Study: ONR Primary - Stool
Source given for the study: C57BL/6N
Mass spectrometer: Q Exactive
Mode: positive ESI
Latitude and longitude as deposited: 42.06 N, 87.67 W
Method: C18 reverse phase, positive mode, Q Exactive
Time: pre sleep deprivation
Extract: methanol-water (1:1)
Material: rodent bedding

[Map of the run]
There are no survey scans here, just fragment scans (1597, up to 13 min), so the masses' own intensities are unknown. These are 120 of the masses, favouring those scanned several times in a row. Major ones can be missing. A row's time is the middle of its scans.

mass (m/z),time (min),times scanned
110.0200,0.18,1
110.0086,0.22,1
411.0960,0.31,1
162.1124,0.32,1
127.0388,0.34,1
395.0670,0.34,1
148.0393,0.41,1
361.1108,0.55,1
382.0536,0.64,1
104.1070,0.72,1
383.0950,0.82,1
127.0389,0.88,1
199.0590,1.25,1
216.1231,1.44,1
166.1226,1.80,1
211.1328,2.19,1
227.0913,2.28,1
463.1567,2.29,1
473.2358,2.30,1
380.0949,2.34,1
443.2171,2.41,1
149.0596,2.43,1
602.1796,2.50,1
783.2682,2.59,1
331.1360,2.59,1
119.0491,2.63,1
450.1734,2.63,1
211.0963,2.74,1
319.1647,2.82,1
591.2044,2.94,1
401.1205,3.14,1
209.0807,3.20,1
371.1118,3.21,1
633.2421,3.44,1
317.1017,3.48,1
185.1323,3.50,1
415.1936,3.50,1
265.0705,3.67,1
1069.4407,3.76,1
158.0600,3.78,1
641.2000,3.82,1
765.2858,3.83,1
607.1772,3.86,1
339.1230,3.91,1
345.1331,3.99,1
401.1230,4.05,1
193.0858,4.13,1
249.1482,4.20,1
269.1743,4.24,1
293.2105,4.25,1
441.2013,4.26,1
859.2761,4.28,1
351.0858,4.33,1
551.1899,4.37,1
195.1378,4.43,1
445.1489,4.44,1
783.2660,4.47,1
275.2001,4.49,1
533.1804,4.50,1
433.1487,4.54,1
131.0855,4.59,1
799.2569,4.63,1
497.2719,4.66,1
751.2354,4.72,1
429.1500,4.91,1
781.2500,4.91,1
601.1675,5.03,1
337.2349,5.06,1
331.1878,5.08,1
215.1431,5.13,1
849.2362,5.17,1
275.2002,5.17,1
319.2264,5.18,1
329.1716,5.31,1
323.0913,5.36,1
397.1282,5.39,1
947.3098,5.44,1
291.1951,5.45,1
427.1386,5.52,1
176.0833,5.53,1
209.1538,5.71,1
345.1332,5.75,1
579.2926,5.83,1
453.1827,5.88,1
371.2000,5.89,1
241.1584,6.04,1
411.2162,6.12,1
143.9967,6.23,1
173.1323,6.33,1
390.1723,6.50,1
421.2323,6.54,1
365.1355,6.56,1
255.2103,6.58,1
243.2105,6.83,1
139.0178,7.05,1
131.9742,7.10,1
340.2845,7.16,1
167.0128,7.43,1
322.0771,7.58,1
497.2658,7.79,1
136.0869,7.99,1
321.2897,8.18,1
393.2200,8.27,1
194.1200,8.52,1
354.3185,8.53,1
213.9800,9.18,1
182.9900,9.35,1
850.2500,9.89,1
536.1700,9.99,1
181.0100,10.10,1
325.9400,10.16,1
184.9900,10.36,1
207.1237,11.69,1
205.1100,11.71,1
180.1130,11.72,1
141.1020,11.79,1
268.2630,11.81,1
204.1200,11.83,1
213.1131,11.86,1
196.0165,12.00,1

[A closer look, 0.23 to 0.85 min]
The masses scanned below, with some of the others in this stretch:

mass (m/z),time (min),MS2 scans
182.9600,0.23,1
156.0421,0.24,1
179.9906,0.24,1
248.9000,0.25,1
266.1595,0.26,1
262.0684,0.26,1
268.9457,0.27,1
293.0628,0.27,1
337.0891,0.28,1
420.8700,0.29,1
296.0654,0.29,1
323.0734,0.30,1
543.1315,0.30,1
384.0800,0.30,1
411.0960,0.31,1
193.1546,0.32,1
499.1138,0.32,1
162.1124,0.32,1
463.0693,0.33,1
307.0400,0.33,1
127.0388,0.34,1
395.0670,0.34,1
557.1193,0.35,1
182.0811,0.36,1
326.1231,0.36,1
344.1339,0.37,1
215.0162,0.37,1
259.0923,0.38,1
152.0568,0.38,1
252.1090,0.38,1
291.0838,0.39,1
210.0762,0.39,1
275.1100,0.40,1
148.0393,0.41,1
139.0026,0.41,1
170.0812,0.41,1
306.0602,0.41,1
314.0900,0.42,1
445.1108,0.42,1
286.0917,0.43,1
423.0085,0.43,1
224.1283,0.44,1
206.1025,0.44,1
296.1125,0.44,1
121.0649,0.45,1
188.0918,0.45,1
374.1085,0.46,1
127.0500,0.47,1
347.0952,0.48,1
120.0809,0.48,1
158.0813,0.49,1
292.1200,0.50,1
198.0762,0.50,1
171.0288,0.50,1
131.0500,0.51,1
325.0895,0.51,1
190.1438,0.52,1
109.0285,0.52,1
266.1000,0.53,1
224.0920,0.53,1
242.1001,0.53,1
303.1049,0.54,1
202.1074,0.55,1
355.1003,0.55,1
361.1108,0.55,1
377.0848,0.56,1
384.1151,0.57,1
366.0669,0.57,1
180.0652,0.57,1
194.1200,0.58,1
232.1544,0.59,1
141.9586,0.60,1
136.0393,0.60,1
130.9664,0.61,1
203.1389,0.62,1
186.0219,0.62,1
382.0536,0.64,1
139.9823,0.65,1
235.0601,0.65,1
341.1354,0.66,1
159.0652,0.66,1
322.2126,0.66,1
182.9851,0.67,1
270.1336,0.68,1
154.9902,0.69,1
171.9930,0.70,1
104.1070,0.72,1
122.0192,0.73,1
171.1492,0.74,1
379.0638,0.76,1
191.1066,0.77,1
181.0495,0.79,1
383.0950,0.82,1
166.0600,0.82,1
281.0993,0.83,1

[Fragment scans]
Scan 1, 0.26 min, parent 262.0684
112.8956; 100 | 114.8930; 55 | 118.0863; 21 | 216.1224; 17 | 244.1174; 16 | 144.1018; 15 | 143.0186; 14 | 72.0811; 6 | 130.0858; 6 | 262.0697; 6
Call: Ion formula C11H13NNaO5+; adduct and structure open. Another ion of the same compound would help confirm this. Much of the strong signal is not assigned to this ion.

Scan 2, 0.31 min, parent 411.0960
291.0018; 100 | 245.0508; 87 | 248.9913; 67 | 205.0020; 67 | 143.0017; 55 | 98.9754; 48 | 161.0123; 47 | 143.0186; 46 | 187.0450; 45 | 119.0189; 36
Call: Reads as metal adduct ion. Estimated probability 0.50.

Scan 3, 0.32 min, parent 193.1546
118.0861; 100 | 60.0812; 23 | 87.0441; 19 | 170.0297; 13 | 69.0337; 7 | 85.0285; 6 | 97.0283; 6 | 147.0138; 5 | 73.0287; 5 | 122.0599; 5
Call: Ion formula probably C8H21N2O3+. Estimated probability 0.55.
Fragment ions: 60.0812 = C3H10N+; 69.0337 = C4H5O+; 73.0287 = C3H5O2+; 85.0285 = C4H5O2+; 87.0441 = C4H7O2+; 97.0283 = C5H5O2+; 118.0861 = C5H12NO2+

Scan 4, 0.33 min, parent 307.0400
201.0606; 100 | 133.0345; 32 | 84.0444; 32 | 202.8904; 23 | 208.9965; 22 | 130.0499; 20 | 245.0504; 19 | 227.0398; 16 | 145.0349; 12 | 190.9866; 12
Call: Low-mass fragments fit 84.0444 C4H6NO+. Commonly read as 84.0444 (glutamate or glutamine fragment), though other structures fit.

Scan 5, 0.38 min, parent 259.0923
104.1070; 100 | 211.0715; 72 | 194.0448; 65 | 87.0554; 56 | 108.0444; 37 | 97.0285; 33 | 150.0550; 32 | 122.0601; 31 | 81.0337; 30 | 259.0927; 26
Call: Ion formula C10H15N2O6+; adduct and structure open. Estimated probability 0.99.
Fragment ions: 81.0337 = C5H5O+; 87.0554 = C3H7N2O+; 97.0285 = C5H5O2+; 108.0444 = C6H6NO+; 122.0601 = C7H8NO+; 150.0550 = C8H8NO2+; 194.0448 = C9H8NO4+; 211.0715 = C9H11N2O4+; 259.0927 = C10H15N2O6+ precursor

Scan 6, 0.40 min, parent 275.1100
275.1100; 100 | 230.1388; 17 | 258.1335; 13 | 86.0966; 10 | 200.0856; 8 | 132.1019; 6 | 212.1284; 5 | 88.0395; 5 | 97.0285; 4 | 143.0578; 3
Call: Low-mass fragments fit 132.1019 C6H14NO2+, 97.0285 C5H5O2+, 88.0395 C3H6NO2+, 86.0966 C5H12N+. Commonly read as 86.0966 (leucine or isoleucine immonium), though other structures fit.

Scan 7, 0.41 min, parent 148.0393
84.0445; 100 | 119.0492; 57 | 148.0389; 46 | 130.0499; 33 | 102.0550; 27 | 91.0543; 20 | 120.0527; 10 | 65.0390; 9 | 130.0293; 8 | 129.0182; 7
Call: Ion formula C8H6NO2+; adduct and structure open. This scan alone may not settle the call.

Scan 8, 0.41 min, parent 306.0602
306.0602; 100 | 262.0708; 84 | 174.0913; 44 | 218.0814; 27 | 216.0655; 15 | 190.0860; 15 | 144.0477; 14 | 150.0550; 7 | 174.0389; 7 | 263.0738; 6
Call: Precursor loses CO2 to 262.0708. Formula candidates: C14H12NO7+ 0.86. Top candidate: [M+H]+ of C14H11NO7. If C14H12NO7+: assigned ions: 262.0708 C13H12NO5+, 218.0814 C12H12NO3+, 216.0655 C12H10NO3+, 190.0860 C11H12NO2+, 174.0913 C11H12NO+, 174.0389 C6H8NO5+, 150.0550 C8H8NO2+.

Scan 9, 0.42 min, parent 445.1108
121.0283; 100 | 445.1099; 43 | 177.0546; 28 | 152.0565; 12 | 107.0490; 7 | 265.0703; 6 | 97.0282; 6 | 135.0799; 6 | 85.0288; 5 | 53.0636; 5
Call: Low-mass fragments fit 107.0490 C7H7O+, 97.0282 C5H5O2+, 85.0288 C4H5O2+.

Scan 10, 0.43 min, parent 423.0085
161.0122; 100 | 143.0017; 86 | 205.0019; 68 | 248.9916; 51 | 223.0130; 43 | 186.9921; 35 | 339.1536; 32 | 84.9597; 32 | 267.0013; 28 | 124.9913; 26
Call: Reads as metal adduct ion. Estimated probability 0.62.

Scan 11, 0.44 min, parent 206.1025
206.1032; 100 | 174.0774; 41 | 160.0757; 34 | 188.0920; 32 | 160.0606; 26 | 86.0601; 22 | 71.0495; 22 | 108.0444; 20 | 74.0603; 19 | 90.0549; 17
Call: Ion formula C8H16NO5+; adduct and structure open. This scan alone may not settle the call. Estimated probability 0.94.
Candidates for C8H17NO6 [M+H-H2O]+, with the chance of each: O=CC(NCCO)C(O)C(O)C(O)CO (in silico) 0.08; 3-(2-hydroxyethylamino)-6-(hydroxymethyl)oxane-2,4,5-triol, OCCNC1C(O)OC(CO)C(O)C1O 0.05; none of these 0.87
Fragment ions: 71.0495 = C4H7O+; 74.0603 = C3H8NO+; 86.0601 = C4H8NO+; 90.0549 = C3H8NO2+; 108.0444 = C6H6NO+; 160.0606 = C6H10NO4+; 188.0920 = C8H14NO4+; 206.1032 = C8H16NO5+ precursor

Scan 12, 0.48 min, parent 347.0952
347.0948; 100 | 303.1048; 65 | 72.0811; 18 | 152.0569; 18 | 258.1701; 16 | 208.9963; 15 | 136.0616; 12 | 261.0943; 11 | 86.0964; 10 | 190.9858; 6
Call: Precursor loses CO2 to 303.1048, C3H2O3 to 261.0943. Low-mass fragments fit 136.0616 C5H6N5+, 86.0964 C5H12N+, 72.0811 C4H10N+. Commonly read as 136.0616 (protonated adenine), 86.0964 (leucine or isoleucine immonium), though other structures fit.

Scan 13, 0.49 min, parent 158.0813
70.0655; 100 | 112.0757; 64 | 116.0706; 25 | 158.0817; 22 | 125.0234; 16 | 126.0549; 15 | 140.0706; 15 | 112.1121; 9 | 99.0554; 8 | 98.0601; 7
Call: Ion formula C7H12NO3+; adduct and structure open. Estimated probability 1.00.
Fragment ions: 70.0655 = C4H8N+; 98.0601 = C5H8NO+; 112.0757 = C6H10NO+; 116.0706 = C5H10NO2+; 126.0549 = C6H8NO2+; 140.0706 = C7H10NO2+; 158.0817 = C7H12NO3+ precursor

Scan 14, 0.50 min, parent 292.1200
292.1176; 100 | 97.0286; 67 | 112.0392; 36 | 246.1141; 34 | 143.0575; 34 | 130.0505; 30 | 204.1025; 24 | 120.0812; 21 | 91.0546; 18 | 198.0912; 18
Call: Ion formula probably C15H18NO5+. Estimated probability 0.72.
Fragment ions: 91.0546 = C7H7+; 97.0286 = C5H5O2+; 112.0392 = C5H6NO2+; 120.0812 = C8H10N+; 130.0505 = C5H8NO3+; 198.0912 = C13H12NO+; 204.1025 = C12H14NO2+; 292.1176 = C15H18NO5+ precursor

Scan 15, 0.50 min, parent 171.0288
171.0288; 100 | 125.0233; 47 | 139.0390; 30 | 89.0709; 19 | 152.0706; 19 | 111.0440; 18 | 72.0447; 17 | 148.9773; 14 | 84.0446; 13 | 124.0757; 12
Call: Precursor loses CH2O2 to 125.0233. Low-mass fragments fit 139.0390 C7H7O3+, 125.0233 C6H5O3+, 111.0440 C6H7O2+.

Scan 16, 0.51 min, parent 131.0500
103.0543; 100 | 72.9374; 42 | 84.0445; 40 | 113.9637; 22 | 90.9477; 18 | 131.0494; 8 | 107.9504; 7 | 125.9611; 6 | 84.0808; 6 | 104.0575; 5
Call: Likely formula C9H6O ([M+H]+, ion C9H7O+). Much of the strong signal is not assigned to this ion.

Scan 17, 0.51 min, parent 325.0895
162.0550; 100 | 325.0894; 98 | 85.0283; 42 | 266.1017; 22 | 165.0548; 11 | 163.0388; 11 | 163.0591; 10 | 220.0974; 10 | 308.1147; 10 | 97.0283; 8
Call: Ion formula probably C13H18NaO8+. Another ion of the same compound would help confirm this.

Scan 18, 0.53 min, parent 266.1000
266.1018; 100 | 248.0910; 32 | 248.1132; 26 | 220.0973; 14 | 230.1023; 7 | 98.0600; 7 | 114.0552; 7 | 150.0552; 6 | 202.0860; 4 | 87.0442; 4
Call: Likely formula C13H15NO5 ([M+H]+, ion C13H16NO5+). Estimated probability 0.72.
Fragment ions: 87.0442 = C4H7O2+; 98.0600 = C5H8NO+; 114.0552 = C5H8NO2+; 150.0552 = C8H8NO2+; 202.0860 = C12H12NO2+; 220.0973 = C12H14NO3+; 248.0910 = C13H14NO4+; 266.1018 = C13H16NO5+ precursor

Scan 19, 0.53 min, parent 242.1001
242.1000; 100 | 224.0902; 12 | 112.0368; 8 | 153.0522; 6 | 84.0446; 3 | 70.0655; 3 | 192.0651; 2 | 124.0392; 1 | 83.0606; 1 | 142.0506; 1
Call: Likely pantothenic acid, CC(C)(CO)C(O)C(=O)NCCC(=O)O (C9H17NO5, [M+Na]+). Estimated probability 0.80.
Candidates for C9H17NO5 [M+Na]+, with the chance of each: pantothenic acid, CC(C)(CO)C(O)C(=O)NCCC(=O)O 0.80; none of these 0.20
Fragment ions: 70.0655 = C4H8N+; 84.0446 = C4H6NO+; 112.0368 = C3H7NNaO2+; 124.0392 = C6H6NO2+; 142.0506 = C6H8NO3+; 153.0522 = C6H10NaO3+; 224.0902 = C9H15NNaO4+; 242.1000 = C9H17NNaO5+ precursor

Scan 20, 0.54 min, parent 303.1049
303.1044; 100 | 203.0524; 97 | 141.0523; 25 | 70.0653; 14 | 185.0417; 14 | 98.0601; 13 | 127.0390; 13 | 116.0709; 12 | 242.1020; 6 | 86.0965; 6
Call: Precursor loses C6H10O5 to 141.0523. Low-mass fragments fit 127.0390 C6H7O3+, 116.0709 C5H10NO2+, 98.0601 C5H8NO+, 86.0965 C5H12N+, 70.0653 C4H8N+.

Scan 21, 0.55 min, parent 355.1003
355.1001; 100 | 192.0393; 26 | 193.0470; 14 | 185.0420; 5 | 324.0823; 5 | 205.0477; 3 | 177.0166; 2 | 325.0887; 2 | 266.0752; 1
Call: [M+Na]+ of C14H20O9; a weak lead is Leonuriside A, COc1cc(O)cc(OC)c1OC1OC(CO)C(O)C(O)C1O or something close to it. Estimated probability 0.52. Likely class: Organooxygen compounds.
Candidates for C14H20O9 [M+Na]+, with the chance of each: Leonuriside A, COc1cc(O)cc(OC)c1OC1OC(CO)C(O)C(O)C1O 0.32; Koaburaside, COc1cc(OC2OC(CO)C(O)C(O)C2O)cc(OC)c1O 0.16; none of these 0.52
Fragment ions: 177.0166 = C7H6NaO4+; 185.0420 = C6H10NaO5+; 192.0393 = C8H9NaO4+•; 193.0470 = C8H10NaO4+; 205.0477 = C9H10NaO4+; 324.0823 = C13H17NaO8+•; 325.0887 = C13H18NaO8+; 355.1001 = C14H20NaO9+ precursor

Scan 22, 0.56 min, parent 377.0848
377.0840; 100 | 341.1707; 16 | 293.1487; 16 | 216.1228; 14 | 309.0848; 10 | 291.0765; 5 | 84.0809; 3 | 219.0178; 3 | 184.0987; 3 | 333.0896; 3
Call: Low-mass fragments fit 84.0809 C5H10N+. Commonly read as 84.0809 (lysine or pipecolate immonium), though other structures fit.

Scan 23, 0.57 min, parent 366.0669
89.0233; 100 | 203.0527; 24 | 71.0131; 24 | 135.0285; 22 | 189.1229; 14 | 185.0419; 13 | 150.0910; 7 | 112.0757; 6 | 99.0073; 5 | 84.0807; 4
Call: Low-mass fragments fit 150.0910 C9H12NO+, 112.0757 C6H10NO+, 99.0073 C4H3O3+, 89.0233 C3H5O3+, 71.0131 C3H3O2+. Formula candidates: C13H20NO7S2+ 0.44.

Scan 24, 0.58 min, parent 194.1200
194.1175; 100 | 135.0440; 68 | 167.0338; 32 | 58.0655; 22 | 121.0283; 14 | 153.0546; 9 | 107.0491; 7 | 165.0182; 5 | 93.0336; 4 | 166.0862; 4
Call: Low-mass fragments fit 58.0655 C3H8N+.

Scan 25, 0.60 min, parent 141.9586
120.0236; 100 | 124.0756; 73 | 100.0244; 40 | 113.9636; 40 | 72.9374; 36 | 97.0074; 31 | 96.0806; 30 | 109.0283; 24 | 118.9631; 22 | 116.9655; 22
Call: Likely iron adduct ion: FeC3H4NO2+. This scan alone may not settle the call. Estimated probability 0.95.

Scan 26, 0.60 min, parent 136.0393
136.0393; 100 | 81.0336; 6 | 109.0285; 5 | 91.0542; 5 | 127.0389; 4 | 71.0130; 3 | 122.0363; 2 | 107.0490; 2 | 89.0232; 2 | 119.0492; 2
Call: Ion formula C7H6NO2+; adduct and structure open.

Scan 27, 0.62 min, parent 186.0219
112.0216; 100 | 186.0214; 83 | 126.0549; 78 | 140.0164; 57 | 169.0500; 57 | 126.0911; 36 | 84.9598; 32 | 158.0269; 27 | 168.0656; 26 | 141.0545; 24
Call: Likely formula C7H7NO3S ([M+H]+, ion C7H8NO3S+). Estimated probability 0.82.
Fragment ions: 112.0216 = C5H6NS+; 126.0549 = C6H8NO2+; 140.0164 = C6H6NOS+; 158.0269 = C6H8NO2S+; 186.0214 = C7H8NO3S+ precursor

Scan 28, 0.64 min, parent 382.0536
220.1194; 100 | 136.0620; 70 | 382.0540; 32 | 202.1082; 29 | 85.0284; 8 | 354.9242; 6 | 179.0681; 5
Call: Low-mass fragments fit 136.0620 C5H6N5+, 85.0284 C4H5O2+. Commonly read as 136.0620 (protonated adenine), though other structures fit.

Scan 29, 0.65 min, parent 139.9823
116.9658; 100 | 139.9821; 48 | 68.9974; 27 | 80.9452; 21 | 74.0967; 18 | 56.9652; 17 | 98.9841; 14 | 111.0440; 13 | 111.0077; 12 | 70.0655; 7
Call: Reads as inorganic or metal-containing ion. This scan alone may not settle the call. Estimated probability 0.78.

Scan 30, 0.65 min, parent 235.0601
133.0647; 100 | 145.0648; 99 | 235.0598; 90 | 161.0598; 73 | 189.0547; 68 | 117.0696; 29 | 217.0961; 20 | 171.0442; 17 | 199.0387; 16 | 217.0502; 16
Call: Likely formula C12H10O5 ([M+H]+, ion C12H11O5+). Estimated probability 0.85.
Fragment ions: 117.0696 = C9H9+; 133.0647 = C9H9O+; 145.0648 = C10H9O+; 161.0598 = C10H9O2+; 171.0442 = C11H7O2+; 189.0547 = C11H9O3+; 199.0387 = C12H7O3+; 217.0502 = C12H9O4+; 235.0598 = C12H11O5+ precursor

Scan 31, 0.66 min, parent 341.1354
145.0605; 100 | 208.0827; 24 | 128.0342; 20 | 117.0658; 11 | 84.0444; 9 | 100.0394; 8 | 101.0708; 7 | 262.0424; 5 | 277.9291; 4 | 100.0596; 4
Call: Low-mass fragments fit 145.0605 C5H9N2O3+, 128.0342 C5H6NO3+, 117.0658 C4H9N2O2+, 101.0708 C4H9N2O+, 100.0394 C4H6NO2+, 84.0444 C4H6NO+. Formula candidates: C16H17N6O3+ 0.49.

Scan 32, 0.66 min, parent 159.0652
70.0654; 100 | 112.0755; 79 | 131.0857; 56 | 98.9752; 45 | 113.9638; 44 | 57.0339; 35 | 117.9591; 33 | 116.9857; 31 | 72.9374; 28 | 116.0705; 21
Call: Low-mass fragments fit 57.0339 C3H5O+.

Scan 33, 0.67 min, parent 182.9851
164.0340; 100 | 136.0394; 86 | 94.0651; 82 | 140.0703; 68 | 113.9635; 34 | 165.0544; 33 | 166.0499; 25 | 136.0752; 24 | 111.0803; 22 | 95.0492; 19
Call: Reads as inorganic or metal-containing ion. This scan alone may not settle the call. Estimated probability 0.78.

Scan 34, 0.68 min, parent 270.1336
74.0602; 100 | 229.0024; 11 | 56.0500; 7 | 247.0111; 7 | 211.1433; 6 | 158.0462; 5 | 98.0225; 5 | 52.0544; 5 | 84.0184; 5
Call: Likely formula C13H19NO5 ([M+H]+, ion C13H20NO5+). This scan alone may not settle the call. Estimated probability 0.80.
Fragment ions: 56.0500 = C3H6N+; 74.0602 = C3H8NO+

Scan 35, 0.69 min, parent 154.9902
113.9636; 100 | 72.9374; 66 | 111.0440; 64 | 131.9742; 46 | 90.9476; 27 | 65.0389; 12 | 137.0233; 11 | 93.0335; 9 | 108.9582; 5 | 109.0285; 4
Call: Reads as inorganic or metal-containing ion. Estimated probability 0.80.

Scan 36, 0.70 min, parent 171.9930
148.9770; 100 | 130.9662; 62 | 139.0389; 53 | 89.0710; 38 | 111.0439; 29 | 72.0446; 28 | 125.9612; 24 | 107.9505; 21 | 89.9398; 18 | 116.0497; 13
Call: Reads as inorganic or metal-containing ion. Estimated probability 0.80.

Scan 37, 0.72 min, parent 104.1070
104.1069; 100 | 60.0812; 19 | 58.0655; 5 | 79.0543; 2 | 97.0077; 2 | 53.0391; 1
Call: Likely Choline, C[N+](C)(C)CCO (C5H14NO, [M]+). Estimated probability 0.80. Likely class: Organonitrogen compounds.
Candidates for C5H14NO [M]+, with the chance of each: Choline, C[N+](C)(C)CCO 0.80; none of these 0.20
Fragment ions: 53.0391 = C4H5+; 58.0655 = C3H8N+ dimethyliminium; 60.0812 = C3H10N+ protonated trimethylamine; 104.1069 = C5H14NO+ precursor

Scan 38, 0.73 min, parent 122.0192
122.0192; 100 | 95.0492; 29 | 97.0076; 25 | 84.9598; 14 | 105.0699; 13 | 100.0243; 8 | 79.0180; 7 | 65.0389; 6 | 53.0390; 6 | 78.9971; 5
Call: Unknown.

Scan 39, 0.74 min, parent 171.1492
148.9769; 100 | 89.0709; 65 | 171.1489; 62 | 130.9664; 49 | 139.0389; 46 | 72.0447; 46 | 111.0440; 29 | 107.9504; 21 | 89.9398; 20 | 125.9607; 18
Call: Ion formula C9H19N2O+; adduct and structure open. Much of the strong signal is not assigned to this ion.

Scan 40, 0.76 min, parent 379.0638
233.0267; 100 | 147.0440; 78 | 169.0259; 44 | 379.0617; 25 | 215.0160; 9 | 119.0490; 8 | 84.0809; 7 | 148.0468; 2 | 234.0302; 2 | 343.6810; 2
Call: Tentatively Coumaroyl + C6H9O8, O=C(C=Cc1ccc(O)cc1)OC(C(=O)O)C(O)C(O)C(O)C(=O)O (C15H16O10, [M+Na]+). Estimated probability 0.67.
Candidates for C15H16O10 [M+Na]+, with the chance of each: Coumaroyl + C6H9O8, O=C(C=Cc1ccc(O)cc1)OC(C(=O)O)C(O)C(O)C(O)C(=O)O 0.67; none of these 0.33
Fragment ions: 119.0490 = C8H7O+; 147.0440 = C9H7O2+; 169.0259 = C9H6NaO2+; 215.0160 = C6H8NaO7+; 233.0267 = C6H10NaO8+; 379.0617 = C15H16NaO10+ precursor

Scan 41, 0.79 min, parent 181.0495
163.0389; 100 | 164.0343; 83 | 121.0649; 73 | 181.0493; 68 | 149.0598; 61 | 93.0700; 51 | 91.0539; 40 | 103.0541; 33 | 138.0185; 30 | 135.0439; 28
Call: Likely formula C9H8O4 ([M+H]+, ion C9H9O4+). Estimated probability 0.75.
Candidates for C9H8O4 [M+H]+, with the chance of each: Caffeic acid, O=C(O)C=Cc1ccc(O)c(O)c1 0.11; none of these 0.89
Fragment ions: 91.0539 = C7H7+; 93.0700 = C7H9+; 103.0541 = C8H7+; 135.0439 = C8H7O2+; 163.0389 = C9H7O3+; 181.0493 = C9H9O4+ precursor

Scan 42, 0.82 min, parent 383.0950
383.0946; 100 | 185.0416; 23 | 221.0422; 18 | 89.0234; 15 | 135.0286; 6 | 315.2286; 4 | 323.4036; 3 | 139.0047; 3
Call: Ion formula probably C15H20NaO10+. Estimated probability 0.81.
Candidates for C15H20O10 [M+Na]+, with the chance of each: Benzoic acid + 1O, 2MeO, O-Hex, COc1cc(C(=O)OC2OC(CO)C(O)C(O)C2O)cc(OC)c1O 0.10; Glucosyringic acid, COc1cc(C(=O)O)cc(OC)c1OC1OC(CO)C(O)C(O)C1O 0.06; COc1cc(C(=O)OC2OC(CO)C(O)C(O)C2O)cc(O)c1OC 0.05; COc1cc(C(=O)O)cc(CO)c1OC1OC(CO)C(O)C(O)C1O 0.04; none of these 0.75
Fragment ions: 89.0234 = C3H5O3+; 135.0286 = C4H7O5+; 185.0416 = C6H10NaO5+; 221.0422 = C9H10NaO5+; 383.0946 = C15H20NaO10+ precursor

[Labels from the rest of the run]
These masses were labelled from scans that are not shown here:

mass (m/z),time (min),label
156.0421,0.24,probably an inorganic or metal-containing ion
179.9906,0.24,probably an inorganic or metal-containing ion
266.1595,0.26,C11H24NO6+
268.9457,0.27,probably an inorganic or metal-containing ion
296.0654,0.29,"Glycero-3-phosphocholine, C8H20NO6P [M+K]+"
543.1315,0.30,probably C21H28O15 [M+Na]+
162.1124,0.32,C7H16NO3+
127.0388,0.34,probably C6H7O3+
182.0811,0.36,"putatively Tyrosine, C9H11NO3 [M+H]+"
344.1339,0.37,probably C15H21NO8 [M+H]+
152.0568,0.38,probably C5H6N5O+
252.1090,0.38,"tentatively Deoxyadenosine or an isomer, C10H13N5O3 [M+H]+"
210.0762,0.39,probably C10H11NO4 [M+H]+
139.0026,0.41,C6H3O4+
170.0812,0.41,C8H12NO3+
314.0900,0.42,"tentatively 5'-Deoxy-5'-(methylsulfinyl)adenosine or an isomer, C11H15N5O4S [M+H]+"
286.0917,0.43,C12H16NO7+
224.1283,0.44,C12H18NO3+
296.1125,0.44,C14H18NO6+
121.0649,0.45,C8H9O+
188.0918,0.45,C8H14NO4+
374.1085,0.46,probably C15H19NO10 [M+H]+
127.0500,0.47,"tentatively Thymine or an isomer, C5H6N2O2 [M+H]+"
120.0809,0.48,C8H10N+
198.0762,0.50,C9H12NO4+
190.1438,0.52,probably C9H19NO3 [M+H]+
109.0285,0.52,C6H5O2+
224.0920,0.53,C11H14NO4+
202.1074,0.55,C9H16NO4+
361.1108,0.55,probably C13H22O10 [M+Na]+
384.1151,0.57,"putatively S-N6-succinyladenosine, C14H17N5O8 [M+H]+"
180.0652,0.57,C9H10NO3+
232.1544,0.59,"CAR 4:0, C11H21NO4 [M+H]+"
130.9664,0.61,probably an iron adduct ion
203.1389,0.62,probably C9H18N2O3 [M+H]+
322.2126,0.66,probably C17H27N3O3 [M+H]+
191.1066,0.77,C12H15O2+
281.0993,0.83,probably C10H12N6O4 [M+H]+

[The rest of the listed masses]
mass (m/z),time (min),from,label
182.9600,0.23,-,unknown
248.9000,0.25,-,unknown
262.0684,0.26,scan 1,probably C11H13NNaO5+ (the spectrum may be mixed)
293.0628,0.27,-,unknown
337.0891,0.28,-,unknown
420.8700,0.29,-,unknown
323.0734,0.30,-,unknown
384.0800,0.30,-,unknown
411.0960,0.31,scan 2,probably a metal adduct ion
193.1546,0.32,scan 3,tentatively C8H21N2O3+
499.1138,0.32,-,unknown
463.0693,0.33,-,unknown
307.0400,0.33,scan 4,unknown
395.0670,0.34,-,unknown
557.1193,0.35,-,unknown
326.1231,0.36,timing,probably [M+H-H2O]+ of the molecule that gives 344.1339 (C15H21NO8)
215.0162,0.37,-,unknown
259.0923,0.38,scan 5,C10H15N2O6+
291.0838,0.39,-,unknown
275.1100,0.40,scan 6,unknown
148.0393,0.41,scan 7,probably C8H6NO2+
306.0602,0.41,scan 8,unknown
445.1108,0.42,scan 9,unknown
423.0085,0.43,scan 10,probably a metal adduct ion
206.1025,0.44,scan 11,probably C8H16NO5+
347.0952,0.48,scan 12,unknown
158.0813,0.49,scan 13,C7H12NO3+
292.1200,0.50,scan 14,tentatively C15H18NO5+
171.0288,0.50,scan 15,unknown
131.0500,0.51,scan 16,probably C9H6O [M+H]+ (the spectrum may be mixed)
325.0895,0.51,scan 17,tentatively C13H18NaO8+
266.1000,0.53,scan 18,probably C13H15NO5 [M+H]+
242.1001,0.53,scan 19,"likely pantothenic acid, C9H17NO5 [M+Na]+"
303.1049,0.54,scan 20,unknown
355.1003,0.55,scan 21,"tentatively Leonuriside A or an isomer, C14H20O9 [M+Na]+"
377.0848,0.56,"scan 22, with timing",probably [M+K]+ of the molecule that gives 361.1108 (C13H22O10)
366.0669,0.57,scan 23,unknown
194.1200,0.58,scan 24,unknown
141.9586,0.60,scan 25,probably an iron adduct ion
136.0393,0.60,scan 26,probably C7H6NO2+
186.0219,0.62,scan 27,probably C7H7NO3S [M+H]+
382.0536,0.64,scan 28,unknown
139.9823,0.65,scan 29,probably an inorganic or metal-containing ion
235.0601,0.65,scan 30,probably C12H10O5 [M+H]+
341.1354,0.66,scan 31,unknown
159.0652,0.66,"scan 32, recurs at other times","unknown (perhaps background, or a peak's tail)"
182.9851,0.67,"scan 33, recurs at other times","probably an inorganic or metal-containing ion (perhaps background, or a peak's tail)"
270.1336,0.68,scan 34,probably C13H19NO5 [M+H]+
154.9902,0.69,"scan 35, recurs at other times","probably an inorganic or metal-containing ion (perhaps background, or a peak's tail)"
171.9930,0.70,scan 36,probably an inorganic or metal-containing ion
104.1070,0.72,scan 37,"likely Choline, C5H14NO [M]+"
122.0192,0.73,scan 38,unknown
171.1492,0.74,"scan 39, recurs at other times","probably C9H19N2O+ (the spectrum may be mixed) (perhaps background, or a peak's tail)"
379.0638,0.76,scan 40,"tentatively Coumaroyl + C6H9O8, C15H16O10 [M+Na]+"
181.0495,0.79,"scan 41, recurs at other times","probably C9H8O4 [M+H]+ (perhaps background, or a peak's tail)"
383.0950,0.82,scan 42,tentatively C15H20NaO10+
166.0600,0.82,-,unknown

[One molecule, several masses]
- At 0.37 min, 2 masses probably come from one molecule, C15H21NO8: 344.1339 [M+H]+ and 326.1231 [M+H-H2O]+.
- At 0.55 min, 2 masses probably come from one molecule, C13H22O10: 361.1108 [M+Na]+ and 377.0848 [M+K]+.